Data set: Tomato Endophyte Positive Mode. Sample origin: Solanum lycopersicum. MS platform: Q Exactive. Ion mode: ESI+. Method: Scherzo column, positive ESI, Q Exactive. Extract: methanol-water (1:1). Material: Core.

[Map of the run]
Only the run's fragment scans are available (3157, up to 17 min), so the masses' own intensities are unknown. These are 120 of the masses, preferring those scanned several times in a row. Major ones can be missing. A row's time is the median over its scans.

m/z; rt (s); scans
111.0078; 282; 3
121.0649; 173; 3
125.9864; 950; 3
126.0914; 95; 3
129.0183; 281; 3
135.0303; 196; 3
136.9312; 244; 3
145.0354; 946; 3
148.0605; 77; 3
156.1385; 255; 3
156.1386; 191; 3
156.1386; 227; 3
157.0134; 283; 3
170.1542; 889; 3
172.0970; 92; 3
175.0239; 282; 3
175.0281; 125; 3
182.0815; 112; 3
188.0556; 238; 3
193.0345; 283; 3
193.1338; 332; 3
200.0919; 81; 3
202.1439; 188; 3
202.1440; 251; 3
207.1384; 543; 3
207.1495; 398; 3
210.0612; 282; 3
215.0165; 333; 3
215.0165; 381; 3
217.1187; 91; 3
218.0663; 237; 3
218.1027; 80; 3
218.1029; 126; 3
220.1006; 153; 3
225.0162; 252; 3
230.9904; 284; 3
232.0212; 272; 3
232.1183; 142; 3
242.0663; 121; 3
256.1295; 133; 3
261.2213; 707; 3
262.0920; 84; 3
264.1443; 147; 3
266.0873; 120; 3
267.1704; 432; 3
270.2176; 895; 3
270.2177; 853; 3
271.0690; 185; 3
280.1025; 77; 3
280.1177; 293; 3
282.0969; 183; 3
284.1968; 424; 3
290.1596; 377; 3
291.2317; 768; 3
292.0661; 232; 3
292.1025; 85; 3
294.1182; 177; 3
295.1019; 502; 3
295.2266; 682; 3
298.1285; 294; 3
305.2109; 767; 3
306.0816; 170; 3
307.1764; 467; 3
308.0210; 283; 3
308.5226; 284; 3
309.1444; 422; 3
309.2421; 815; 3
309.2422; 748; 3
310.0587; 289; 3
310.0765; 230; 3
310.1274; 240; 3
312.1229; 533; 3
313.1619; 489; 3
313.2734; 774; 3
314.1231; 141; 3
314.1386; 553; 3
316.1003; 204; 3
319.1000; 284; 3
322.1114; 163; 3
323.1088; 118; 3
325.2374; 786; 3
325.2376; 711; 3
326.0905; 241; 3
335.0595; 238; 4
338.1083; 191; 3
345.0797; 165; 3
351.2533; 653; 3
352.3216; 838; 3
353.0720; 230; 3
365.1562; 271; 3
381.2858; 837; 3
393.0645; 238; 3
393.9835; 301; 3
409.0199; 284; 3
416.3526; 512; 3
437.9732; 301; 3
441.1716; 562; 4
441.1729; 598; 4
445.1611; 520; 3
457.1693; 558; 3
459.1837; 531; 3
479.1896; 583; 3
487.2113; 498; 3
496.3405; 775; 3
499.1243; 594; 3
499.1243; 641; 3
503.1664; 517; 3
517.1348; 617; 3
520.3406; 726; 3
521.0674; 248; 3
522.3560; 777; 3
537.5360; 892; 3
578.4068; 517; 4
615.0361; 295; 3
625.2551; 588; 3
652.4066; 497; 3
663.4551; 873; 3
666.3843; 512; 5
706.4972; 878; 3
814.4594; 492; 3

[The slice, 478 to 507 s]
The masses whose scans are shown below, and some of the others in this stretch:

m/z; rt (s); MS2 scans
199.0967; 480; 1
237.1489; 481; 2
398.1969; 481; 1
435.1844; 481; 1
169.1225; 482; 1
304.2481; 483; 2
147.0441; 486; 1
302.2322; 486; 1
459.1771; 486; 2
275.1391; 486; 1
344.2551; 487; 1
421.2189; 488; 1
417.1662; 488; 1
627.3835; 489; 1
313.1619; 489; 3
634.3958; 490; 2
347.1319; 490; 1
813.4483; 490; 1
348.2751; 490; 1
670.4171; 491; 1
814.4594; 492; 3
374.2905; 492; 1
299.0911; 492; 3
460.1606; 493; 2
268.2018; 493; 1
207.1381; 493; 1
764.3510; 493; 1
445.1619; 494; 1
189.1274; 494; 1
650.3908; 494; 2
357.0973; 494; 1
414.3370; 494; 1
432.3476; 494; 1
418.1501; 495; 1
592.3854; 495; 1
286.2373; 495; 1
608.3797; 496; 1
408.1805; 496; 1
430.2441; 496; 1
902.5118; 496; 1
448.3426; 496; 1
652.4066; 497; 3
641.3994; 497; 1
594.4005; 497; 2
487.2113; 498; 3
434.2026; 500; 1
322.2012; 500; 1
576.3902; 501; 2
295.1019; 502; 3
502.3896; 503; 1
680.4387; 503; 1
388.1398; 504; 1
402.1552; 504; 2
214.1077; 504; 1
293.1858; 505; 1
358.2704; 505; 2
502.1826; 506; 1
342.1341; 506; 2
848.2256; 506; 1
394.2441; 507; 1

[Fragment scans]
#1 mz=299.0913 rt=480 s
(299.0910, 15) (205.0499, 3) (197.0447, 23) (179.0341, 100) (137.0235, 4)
Ion formula probably C17H15O5+.
Annotated peaks: 299.0910 = C17H15O5+ (precursor); 197.0447 = C9H9O5+; 179.0341 = C9H7O4+; 137.0235 = C7H5O3+

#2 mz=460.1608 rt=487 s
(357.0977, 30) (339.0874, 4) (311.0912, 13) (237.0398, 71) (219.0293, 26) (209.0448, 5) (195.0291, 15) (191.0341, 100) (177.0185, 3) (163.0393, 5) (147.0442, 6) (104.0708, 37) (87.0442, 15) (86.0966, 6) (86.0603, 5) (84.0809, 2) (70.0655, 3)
Composition C23H26NO9+; not identified further.
Annotated peaks: 357.0977 = C19H17O7+; 339.0874 = C19H15O6+; 311.0912 = C18H15O5+; 237.0398 = C11H9O6+; 219.0293 = C11H7O5+; 209.0448 = C10H9O5+; 195.0291 = C9H7O5+; 191.0341 = C10H7O4+; 163.0393 = C9H7O3+; 147.0442 = C9H7O2+; 104.0708 = C4H10NO2+; 87.0442 = C4H7O2+; 86.0966 = C5H12N+; 86.0603 = C4H8NO+

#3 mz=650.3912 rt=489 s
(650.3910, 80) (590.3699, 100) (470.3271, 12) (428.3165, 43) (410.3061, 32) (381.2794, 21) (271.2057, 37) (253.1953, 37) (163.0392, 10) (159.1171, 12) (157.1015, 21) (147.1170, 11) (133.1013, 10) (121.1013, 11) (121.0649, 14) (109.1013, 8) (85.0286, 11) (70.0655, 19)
C35H56NO10+; most likely C35H55NO10 as [M+H]+. No structure assigned. Class: Steroids and steroid derivatives.
Annotated peaks: 650.3910 = C35H56NO10+ (precursor); 590.3699 = C33H52NO8+ (C2H4O2 lost); 470.3271 = C29H44NO4+; 428.3165 = C27H42NO3+; 410.3061 = C27H40NO2+; 381.2794 = C26H37O2+; 271.2057 = C19H27O+; 253.1953 = C19H25+; 163.0392 = C9H7O3+; 159.1171 = C12H15+; 157.1015 = C12H13+; 147.1170 = C11H15+; 133.1013 = C10H13+; 121.1013 = C9H13+; 121.0649 = C8H9O+; 109.1013 = C8H13+; 85.0286 = C4H5O2+; 70.0655 = C4H8N+

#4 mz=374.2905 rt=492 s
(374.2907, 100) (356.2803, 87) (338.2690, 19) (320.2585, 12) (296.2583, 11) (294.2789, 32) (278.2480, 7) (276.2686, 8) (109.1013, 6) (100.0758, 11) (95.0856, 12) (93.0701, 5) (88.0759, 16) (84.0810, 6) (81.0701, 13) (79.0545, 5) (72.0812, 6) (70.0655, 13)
C20H40NO5+; most likely C20H39NO5 as [M+H]+. No structure assigned.
Chance of each structure for C20H39NO5 [M+H]+: CC1NC(CCC(O)CCCCCCCCC(O)CC(=O)O)CCC1O (in silico) (0.08); CC1NC(CCCCCCCCCC(O)(CCO)CC(=O)O)CCC1O (in silico) (0.03); none of these (0.89)
Annotated peaks: 374.2907 = C20H40NO5+ (precursor); 356.2803 = C20H38NO4+ (H2O lost); 338.2690 = C20H36NO3+ (2 H2O lost); 320.2585 = C20H34NO2+ (3 H2O lost); 296.2583 = C18H34NO2+ (C2H6O3 lost); 294.2789 = C19H36NO+ (CH4O4 lost); 278.2480 = C18H32NO+; 276.2686 = C19H34N+; 109.1013 = C8H13+; 100.0758 = C5H10NO+; 95.0856 = C7H11+; 93.0701 = C7H9+; 88.0759 = C4H10NO+; 84.0810 = C5H10N+; 81.0701 = C6H9+; 79.0545 = C6H7+; 72.0812 = C4H10N+; 70.0655 = C4H8N+

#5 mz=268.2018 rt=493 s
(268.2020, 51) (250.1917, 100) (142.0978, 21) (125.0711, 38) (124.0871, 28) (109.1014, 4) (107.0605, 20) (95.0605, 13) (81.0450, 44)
[M+H]+ of C14H25N3O2; best candidate, uncertain: CCCCCCCC(=O)NC(CO)Cc1cnc[nH]1. Class: Fatty Acyls.
Chance of each structure for C14H25N3O2 [M+H]+: CCCCCCCC(=O)NC(CO)Cc1cnc[nH]1 (0.64); none of these (0.36)
Annotated peaks: 268.2020 = C14H26N3O2+ (precursor); 250.1917 = C14H24N3O+ (H2O lost); 142.0978 = C6H12N3O+; 125.0711 = C6H9N2O+; 124.0871 = C6H10N3+; 109.1014 = C8H13+; 107.0605 = C6H7N2+; 95.0605 = C5H7N2+; 81.0450 = C4H5N2+

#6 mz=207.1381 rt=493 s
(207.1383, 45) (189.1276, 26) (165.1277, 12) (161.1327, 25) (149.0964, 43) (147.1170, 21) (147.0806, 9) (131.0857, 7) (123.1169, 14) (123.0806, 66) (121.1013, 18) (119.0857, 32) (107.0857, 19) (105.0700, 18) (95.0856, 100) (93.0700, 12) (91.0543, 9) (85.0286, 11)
Composition C13H19O2+; not identified further.
Chance of each structure for C13H18O2 [M+H]+: 4-Oxo-b-ionone, CC(=O)C=CC1=C(C)C(=O)CCC1(C)C (0.08); 3,5,5-trimethyl-4-[(E)-3-oxobut-1-enyl]cyclohex-2-en-1-one, CC(=O)C=CC1C(C)=CC(=O)CC1(C)C (0.05); none of these (0.87)
Annotated peaks: 207.1383 = C13H19O2+ (precursor); 189.1276 = C13H17O+ (H2O lost); 165.1277 = C11H17O+ (C2H2O lost); 161.1327 = C12H17+ (CH2O2 lost); 149.0964 = C10H13O+ (C3H6O lost); 147.1170 = C11H15+ (C2H4O2 lost); 147.0806 = C10H11O+ (C3H8O lost); 131.0857 = C10H11+ (C3H8O2 lost); 123.1169 = C9H15+ (C4H4O2 lost); 123.0806 = C8H11O+ (C5H8O lost); 121.1013 = C9H13+ (C4H6O2 lost); 119.0857 = C9H11+ (C4H8O2 lost); 107.0857 = C8H11+; 105.0700 = C8H9+; 95.0856 = C7H11+; 93.0700 = C7H9+; 91.0543 = C7H7+; 85.0286 = C4H5O2+

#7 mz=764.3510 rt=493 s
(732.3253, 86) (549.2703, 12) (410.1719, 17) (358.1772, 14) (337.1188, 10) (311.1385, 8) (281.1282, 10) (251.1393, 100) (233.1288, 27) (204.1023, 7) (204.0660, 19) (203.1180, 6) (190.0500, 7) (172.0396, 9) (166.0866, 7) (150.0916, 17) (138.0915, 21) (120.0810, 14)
C39H50N5O11+; most likely C39H49N5O11 as [M+H]+. No structure assigned.
Annotated peaks: 732.3253 = C38H46N5O10+ (CH4O lost); 410.1719 = C22H24N3O5+; 358.1772 = C19H24N3O4+; 337.1188 = C19H17N2O4+; 281.1282 = C17H17N2O2+; 251.1393 = C13H19N2O3+; 233.1288 = C13H17N2O2+; 204.1023 = C12H14NO2+; 204.0660 = C11H10NO3+; 203.1180 = C12H15N2O+; 190.0500 = C10H8NO3+; 172.0396 = C10H6NO2+; 166.0866 = C9H12NO2+; 150.0916 = C9H12NO+; 138.0915 = C8H12NO+; 120.0810 = C8H10N+

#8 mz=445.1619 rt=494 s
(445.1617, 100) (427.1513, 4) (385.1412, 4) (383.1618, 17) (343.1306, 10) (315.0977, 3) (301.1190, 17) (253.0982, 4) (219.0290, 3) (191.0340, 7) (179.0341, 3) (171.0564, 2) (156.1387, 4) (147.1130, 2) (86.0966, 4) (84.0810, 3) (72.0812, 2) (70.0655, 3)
Ion formula probably C17H30N2NaO8S+.
Chance of each structure for C17H30N2O8S [M+Na]+: CC(O)(CC(=O)O)CC(=O)SCCNC(=O)CCNC(=O)C(O)C(C)(C)CO (in silico) (0.10); none of these (0.90)
Annotated peaks: 445.1617 = C17H30N2NaO8S+ (precursor); 427.1513 = C17H28N2NaO7S+ (H2O lost); 385.1412 = C15H26N2NaO6S+ (C2H4O2 lost); 383.1618 = C16H28N2NaO5S+ (CH2O3 lost); 343.1306 = C13H24N2NaO5S+; 253.0982 = C10H18N2NaO2S+; 191.0340 = C10H7O4+; 179.0341 = C9H7O4+; 156.1387 = C9H18NO+; 147.1130 = C6H15N2O2+; 86.0966 = C5H12N+; 84.0810 = C5H10N+; 72.0812 = C4H10N+; 70.0655 = C4H8N+

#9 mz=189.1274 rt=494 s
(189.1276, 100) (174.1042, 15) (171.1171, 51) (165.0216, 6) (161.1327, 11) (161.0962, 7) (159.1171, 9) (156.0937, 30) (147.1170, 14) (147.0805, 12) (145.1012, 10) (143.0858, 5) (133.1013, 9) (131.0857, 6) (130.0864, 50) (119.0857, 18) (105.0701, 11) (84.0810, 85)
Losses from the precursor: H2O to 171.1171, CO to 161.1327, C2H2O to 147.1170, C3H6 to 147.0805. By mass alone: 171.1171 C13H15+, 161.1327 C12H17+, 159.1171 C12H15+, 147.1170 C11H15+, 145.1012 C11H13+, 143.0858 C11H11+, 133.1013 C10H13+, 131.0857 C10H11+, 119.0857 C9H11+, 105.0701 C8H9+. Formula: undetermined. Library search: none.

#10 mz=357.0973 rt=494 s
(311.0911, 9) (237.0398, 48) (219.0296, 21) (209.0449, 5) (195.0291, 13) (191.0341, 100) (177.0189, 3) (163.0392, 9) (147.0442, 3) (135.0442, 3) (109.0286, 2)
Composition C19H17O7+; not identified further.
Annotated peaks: 311.0911 = C18H15O5+ (CH2O2 lost); 237.0398 = C11H9O6+; 219.0296 = C11H7O5+; 209.0449 = C10H9O5+; 195.0291 = C9H7O5+; 191.0341 = C10H7O4+; 163.0392 = C9H7O3+

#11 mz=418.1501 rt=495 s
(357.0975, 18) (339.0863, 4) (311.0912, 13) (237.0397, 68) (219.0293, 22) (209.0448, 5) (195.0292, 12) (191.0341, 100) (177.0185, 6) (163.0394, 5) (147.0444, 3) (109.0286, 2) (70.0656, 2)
Composition C21H24NO8+; not identified further.
Annotated peaks: 357.0975 = C19H17O7+ (C2H7NO lost); 311.0912 = C18H15O5+; 237.0397 = C11H9O6+; 219.0293 = C11H7O5+; 209.0448 = C10H9O5+; 195.0292 = C9H7O5+; 191.0341 = C10H7O4+; 177.0185 = C9H5O4+; 163.0394 = C9H7O3+

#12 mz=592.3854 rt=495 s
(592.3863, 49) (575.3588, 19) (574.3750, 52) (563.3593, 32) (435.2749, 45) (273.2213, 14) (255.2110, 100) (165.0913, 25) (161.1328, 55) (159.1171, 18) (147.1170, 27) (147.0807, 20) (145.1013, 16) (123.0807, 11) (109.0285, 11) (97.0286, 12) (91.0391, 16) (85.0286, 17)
C33H54NO8+; most likely C33H53NO8 as [M+H]+. No structure assigned. Class: Steroids and steroid derivatives.
Chance of each structure for C33H53NO8 [M+H]+: CC1CNC2(OC3CC4C5CCC6CC(OC7OC(CO)C(O)C(O)C7O)CCC6(C)C5CCC4(C)C3C2C)C(=O)C1 (in silico) (0.15); none of these (0.85)
Annotated peaks: 592.3863 = C33H54NO8+ (precursor); 575.3588 = C33H51O8+ (NH3 lost); 574.3750 = C33H52NO7+ (H2O lost); 563.3593 = C32H51O8+ (CH3N lost); 435.2749 = C25H39O6+; 273.2213 = C19H29O+; 255.2110 = C19H27+; 165.0913 = C10H13O2+; 161.1328 = C12H17+; 159.1171 = C12H15+; 147.1170 = C11H15+; 147.0807 = C10H11O+; 145.1013 = C11H13+; 123.0807 = C8H11O+; 109.0285 = C6H5O2+; 97.0286 = C5H5O2+; 91.0391 = C3H7O3+; 85.0286 = C4H5O2+

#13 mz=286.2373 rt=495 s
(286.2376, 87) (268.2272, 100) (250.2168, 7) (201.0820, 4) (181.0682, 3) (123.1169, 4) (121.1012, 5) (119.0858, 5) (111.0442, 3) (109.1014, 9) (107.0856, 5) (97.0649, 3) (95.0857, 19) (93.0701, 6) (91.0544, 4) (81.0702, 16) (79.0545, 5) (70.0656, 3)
C16H32NO3+; most likely C16H31NO3 as [M+H]+. No structure assigned.
Annotated peaks: 286.2376 = C16H32NO3+ (precursor); 268.2272 = C16H30NO2+ (H2O lost); 250.2168 = C16H28NO+ (2 H2O lost); 121.1012 = C9H13+; 119.0858 = C9H11+; 109.1014 = C8H13+; 107.0856 = C8H11+; 95.0857 = C7H11+; 93.0701 = C7H9+; 91.0544 = C7H7+; 81.0702 = C6H9+; 79.0545 = C6H7+

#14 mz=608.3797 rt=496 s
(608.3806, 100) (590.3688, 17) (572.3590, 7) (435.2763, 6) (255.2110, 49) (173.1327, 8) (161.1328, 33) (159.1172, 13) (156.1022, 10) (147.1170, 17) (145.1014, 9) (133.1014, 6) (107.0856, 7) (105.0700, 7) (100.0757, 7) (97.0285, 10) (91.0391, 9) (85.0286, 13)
Composition C33H54NO9+; not identified further. Class: Steroids and steroid derivatives.
Annotated peaks: 608.3806 = C33H54NO9+ (precursor); 590.3688 = C33H52NO8+ (H2O lost); 572.3590 = C33H50NO7+ (2 H2O lost); 435.2763 = C25H39O6+; 255.2110 = C19H27+; 173.1327 = C13H17+; 161.1328 = C12H17+; 159.1172 = C12H15+; 156.1022 = C8H14NO2+; 147.1170 = C11H15+; 145.1014 = C11H13+; 133.1014 = C10H13+; 107.0856 = C8H11+; 105.0700 = C8H9+; 100.0757 = C5H10NO+; 97.0285 = C5H5O2+; 91.0391 = C3H7O3+; 85.0286 = C4H5O2+

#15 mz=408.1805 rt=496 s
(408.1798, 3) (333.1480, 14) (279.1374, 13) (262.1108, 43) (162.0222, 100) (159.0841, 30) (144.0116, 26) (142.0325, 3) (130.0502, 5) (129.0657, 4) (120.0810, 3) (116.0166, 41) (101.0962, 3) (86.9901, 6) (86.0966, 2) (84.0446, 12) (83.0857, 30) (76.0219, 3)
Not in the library, but it fragments like S-hexyl-glutathione (CCCCCCSCC(NC(=O)CCC(N)C(=O)O)C(=O)NCC(=O)O) offset by +15.9949 = +O. Ion C16H30N3O7S+, neutral C16H29N3O7S. The scaffold is a hypothesis.
Annotated peaks: 408.1798 = C16H30N3O7S+ (precursor); 333.1480 = C14H25N2O5S+ (C2H5NO2 lost); 279.1374 = C11H23N2O4S+; 262.1108 = C11H20NO4S+; 162.0222 = C5H8NO3S+; 159.0841 = C8H15OS+; 144.0116 = C5H6NO2S+; 130.0502 = C5H8NO3+; 129.0657 = C5H9N2O2+; 116.0166 = C4H6NOS+; 101.0962 = C6H13O+; 86.9901 = C3H3OS+; 84.0446 = C4H6NO+; 83.0857 = C6H11+; 76.0219 = C2H6NS+

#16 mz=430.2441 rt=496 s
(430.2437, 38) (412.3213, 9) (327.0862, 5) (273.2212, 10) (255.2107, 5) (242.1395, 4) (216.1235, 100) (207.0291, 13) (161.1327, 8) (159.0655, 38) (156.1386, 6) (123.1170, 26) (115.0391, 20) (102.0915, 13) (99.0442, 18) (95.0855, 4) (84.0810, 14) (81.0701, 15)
Likely COC(=O)CCC(=O)OCCN1C(C)(C)CC(OC(=O)CCC(=O)OC)CC1(C)C (C21H35NO8, [M+H]+).
Chance of each structure for C21H35NO8 [M+H]+: COC(=O)CCC(=O)OCCN1C(C)(C)CC(OC(=O)CCC(=O)OC)CC1(C)C (0.74); none of these (0.26)
Annotated peaks: 430.2437 = C21H36NO8+ (precursor); 273.2212 = C19H29O+; 255.2107 = C19H27+; 242.1395 = C12H20NO4+; 216.1235 = C10H18NO4+; 207.0291 = C10H7O5+; 161.1327 = C12H17+; 159.0655 = C7H11O4+ from *CCOC(=O)CCC(=O)OC; 156.1386 = C9H18NO+; 123.1170 = C9H15+; 115.0391 = C5H7O3+ from *C(=O)CCC(=O)OC; 102.0915 = C5H12NO+; 99.0442 = C5H7O2+; 84.0810 = C5H10N+ tetrahydropyridinium (piperidine type); 81.0701 = C6H9+

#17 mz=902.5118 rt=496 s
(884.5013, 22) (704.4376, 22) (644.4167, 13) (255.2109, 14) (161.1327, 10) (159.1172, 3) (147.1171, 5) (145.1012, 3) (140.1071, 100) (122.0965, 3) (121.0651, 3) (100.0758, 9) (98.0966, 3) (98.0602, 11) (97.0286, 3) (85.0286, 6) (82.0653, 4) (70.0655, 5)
Ion formula probably C45H76NO17+.
Chance of each structure for C45H75NO17 [M+H]+: CC1CCC2(NC1)OC1CC3C4CCC5CC(OC6OC(CO)C(OC7OC(CO)C(O)C(O)C7OC7OC(CO)C(O)C(O)C7O)C(O)C6O)CCC5(C)C4CCC3(C)C1C2C (0.32); none of these (0.68)
Annotated peaks: 884.5013 = C45H74NO16+ (H2O lost); 704.4376 = C39H62NO10+; 644.4167 = C37H58NO8+; 255.2109 = C19H27+; 161.1327 = C12H17+; 147.1171 = C11H15+; 140.1071 = C8H14NO+; 100.0758 = C5H10NO+; 98.0602 = C5H8NO+; 85.0286 = C4H5O2+; 82.0653 = C5H8N+; 70.0655 = C4H8N+

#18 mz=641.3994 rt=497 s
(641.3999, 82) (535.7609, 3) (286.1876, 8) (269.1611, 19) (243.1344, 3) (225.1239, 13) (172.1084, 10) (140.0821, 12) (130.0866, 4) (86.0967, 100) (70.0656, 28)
Ion formula probably C29H53N8O8+.
Annotated peaks: 641.3999 = C29H53N8O8+ (precursor); 286.1876 = C12H24N5O3+; 225.1239 = C11H17N2O3+; 172.1084 = C7H14N3O2+; 140.0821 = C6H10N3O+; 130.0866 = C6H12NO2+; 86.0967 = C5H12N+; 70.0656 = C4H8N+

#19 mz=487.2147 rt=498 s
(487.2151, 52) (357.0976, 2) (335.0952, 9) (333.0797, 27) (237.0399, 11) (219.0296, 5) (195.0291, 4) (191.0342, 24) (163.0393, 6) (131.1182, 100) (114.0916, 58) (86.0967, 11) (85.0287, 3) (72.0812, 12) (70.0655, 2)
By mass alone: 131.1182 C6H15N2O+, 114.0916 C6H12NO+, 86.0967 C5H12N+, 72.0812 C4H10N+. Ranked ion formulas (unconfirmed): C18H35N2O13+, score 0.19. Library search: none.

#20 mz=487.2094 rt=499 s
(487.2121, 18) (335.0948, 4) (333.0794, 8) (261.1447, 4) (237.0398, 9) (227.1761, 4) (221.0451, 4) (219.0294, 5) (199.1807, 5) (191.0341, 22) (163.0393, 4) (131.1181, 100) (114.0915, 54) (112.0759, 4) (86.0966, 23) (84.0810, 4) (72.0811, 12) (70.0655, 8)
By mass alone: 131.1181 C6H15N2O+, 114.0915 C6H12NO+, 86.0966 C5H12N+, 72.0811 C4H10N+, 70.0655 C4H8N+. Possible markers: 86.0966 (leucine or isoleucine immonium). Ranked ion formulas (unconfirmed): C25H31N2O8+, score 0.10. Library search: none.

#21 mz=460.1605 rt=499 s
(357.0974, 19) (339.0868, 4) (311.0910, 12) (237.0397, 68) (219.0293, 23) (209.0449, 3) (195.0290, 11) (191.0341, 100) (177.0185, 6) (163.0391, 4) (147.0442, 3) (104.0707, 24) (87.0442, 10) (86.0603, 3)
Composition C23H26NO9+; not identified further.
Annotated peaks: 357.0974 = C19H17O7+; 339.0868 = C19H15O6+; 311.0910 = C18H15O5+; 237.0397 = C11H9O6+; 219.0293 = C11H7O5+; 195.0290 = C9H7O5+; 191.0341 = C10H7O4+; 177.0185 = C9H5O4+; 163.0391 = C9H7O3+; 104.0707 = C4H10NO2+; 87.0442 = C4H7O2+

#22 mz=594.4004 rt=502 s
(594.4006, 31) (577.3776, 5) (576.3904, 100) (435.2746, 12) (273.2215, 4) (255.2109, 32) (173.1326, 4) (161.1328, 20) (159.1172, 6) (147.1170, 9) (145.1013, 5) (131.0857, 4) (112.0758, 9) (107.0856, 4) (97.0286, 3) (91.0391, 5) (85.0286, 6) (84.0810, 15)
C33H56NO8+; most likely C33H55NO8 as [M+H]+. No structure assigned. Class: Steroids and steroid derivatives.
Chance of each structure for C33H55NO8 [M+H]+: CC1CNC2(OC3CC4C5CCC6CC(OC7OC(CO)C(O)C(O)C7O)CCC6(C)C5CCC4(C)C3C2C)C(O)C1 (in silico) (0.12); none of these (0.88)
Annotated peaks: 594.4006 = C33H56NO8+ (precursor); 576.3904 = C33H54NO7+ (H2O lost); 435.2746 = C25H39O6+; 273.2215 = C19H29O+; 255.2109 = C19H27+; 161.1328 = C12H17+; 159.1172 = C12H15+; 147.1170 = C11H15+; 145.1013 = C11H13+; 131.0857 = C10H11+; 112.0758 = C6H10NO+; 91.0391 = C3H7O3+; 85.0286 = C4H5O2+; 84.0810 = C5H10N+

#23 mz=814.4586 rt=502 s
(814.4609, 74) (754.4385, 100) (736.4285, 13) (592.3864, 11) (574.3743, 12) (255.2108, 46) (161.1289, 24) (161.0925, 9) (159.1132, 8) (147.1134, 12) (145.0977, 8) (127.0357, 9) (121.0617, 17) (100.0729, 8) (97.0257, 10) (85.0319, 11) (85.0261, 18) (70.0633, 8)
Ion formula probably C41H68NO15+. Another ion of the same compound would help confirm this.
Annotated peaks: 814.4609 = C41H68NO15+ (precursor); 754.4385 = C39H64NO13+ (C2H4O2 lost); 736.4285 = C39H62NO12+ (C2H6O3 lost); 592.3864 = C33H54NO8+; 574.3743 = C33H52NO7+; 255.2108 = C19H27+

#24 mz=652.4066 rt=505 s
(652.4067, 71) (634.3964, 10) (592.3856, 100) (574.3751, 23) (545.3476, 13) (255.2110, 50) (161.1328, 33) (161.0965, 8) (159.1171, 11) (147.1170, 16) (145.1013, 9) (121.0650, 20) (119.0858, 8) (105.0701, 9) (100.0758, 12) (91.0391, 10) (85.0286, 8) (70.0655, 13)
C35H58NO10+; most likely C35H57NO10 as [M+H]+. No structure assigned. Class: Steroids and steroid derivatives.
Chance of each structure for C35H57NO10 [M+H]+: CC(=O)OC1CC(CO)CNC12OC1CC3C4CCC5CC(OC6OC(CO)C(O)C(O)C6O)CCC5(C)C4CCC3(C)C1C2C (in silico) (0.11); none of these (0.89)
Annotated peaks: 652.4067 = C35H58NO10+ (precursor); 634.3964 = C35H56NO9+ (H2O lost); 592.3856 = C33H54NO8+ (C2H4O2 lost); 574.3751 = C33H52NO7+ (C2H6O3 lost); 545.3476 = C32H49O7+; 255.2110 = C19H27+; 161.1328 = C12H17+; 161.0965 = C11H13O+; 159.1171 = C12H15+; 147.1170 = C11H15+; 145.1013 = C11H13+; 121.0650 = C8H9O+; 119.0858 = C9H11+; 105.0701 = C8H9+; 100.0758 = C5H10NO+; 91.0391 = C3H7O3+; 85.0286 = C4H5O2+; 70.0655 = C4H8N+

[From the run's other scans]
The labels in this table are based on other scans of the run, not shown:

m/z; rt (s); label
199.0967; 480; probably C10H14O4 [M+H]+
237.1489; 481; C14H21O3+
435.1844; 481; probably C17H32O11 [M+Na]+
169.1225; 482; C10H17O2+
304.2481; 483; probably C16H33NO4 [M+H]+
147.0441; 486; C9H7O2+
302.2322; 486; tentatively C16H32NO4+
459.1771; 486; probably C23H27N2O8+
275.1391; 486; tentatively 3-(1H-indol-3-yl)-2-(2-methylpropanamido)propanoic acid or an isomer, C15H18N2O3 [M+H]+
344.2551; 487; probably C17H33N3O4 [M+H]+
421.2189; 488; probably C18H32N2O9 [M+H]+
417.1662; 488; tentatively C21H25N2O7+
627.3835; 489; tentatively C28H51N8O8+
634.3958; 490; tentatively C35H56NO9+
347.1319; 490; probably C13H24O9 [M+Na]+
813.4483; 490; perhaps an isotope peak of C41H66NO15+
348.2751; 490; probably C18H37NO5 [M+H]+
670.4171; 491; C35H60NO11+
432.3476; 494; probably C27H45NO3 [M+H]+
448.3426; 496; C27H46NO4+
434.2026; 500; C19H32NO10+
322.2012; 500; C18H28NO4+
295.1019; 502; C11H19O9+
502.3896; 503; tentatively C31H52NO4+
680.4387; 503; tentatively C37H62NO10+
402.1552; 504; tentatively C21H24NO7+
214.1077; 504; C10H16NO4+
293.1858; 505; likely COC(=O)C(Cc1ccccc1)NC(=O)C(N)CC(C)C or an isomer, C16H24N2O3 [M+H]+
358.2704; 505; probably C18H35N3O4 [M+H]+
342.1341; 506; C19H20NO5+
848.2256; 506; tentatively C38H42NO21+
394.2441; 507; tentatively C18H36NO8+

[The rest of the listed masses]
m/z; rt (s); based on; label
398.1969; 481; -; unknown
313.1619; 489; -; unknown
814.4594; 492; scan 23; tentatively C41H68NO15+
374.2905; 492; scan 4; probably C20H39NO5 [M+H]+
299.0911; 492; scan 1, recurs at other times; tentatively C17H15O5+ (perhaps background, or a peak's tail)
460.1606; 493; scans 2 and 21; C23H26NO9+
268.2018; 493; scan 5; tentatively CCCCCCCC(=O)NC(CO)Cc1cnc[nH]1, C14H25N3O2 [M+H]+
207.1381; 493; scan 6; C13H19O2+
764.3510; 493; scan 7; probably C39H49N5O11 [M+H]+
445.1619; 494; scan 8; tentatively C17H30N2NaO8S+
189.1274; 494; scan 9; unknown
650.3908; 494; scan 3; probably C35H55NO10 [M+H]+
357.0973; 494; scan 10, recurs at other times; C19H17O7+ (perhaps background, or a peak's tail)
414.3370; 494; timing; probably [M+H-H2O]+ of the molecule that gives 432.3476 (C27H45NO3)
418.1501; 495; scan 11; C21H24NO8+
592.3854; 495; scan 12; probably C33H53NO8 [M+H]+
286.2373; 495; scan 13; probably C16H31NO3 [M+H]+
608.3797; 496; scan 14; C33H54NO9+
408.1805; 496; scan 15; C16H30N3O7S+
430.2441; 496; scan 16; likely COC(=O)CCC(=O)OCCN1C(C)(C)CC(OC(=O)CCC(=O)OC)CC1(C)C, C21H35NO8 [M+H]+, usually a lab contaminant
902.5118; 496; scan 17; tentatively C45H76NO17+
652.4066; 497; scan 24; probably C35H57NO10 [M+H]+
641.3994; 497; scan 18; tentatively C29H53N8O8+
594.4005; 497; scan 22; probably C33H55NO8 [M+H]+
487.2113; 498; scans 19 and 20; unknown
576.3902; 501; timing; probably [M+H-H2O]+ of the molecule that gives 594.4005 (C33H55NO8)
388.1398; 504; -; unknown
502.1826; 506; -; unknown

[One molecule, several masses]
- At 494 s, 2 masses probably come from one molecule, C27H45NO3: 432.3476 [M+H]+ and 414.3370 [M+H-H2O]+.
- At 497 s, 2 masses probably come from one molecule, C33H55NO8: 594.4005 [M+H]+ and 576.3902 [M+H-H2O]+.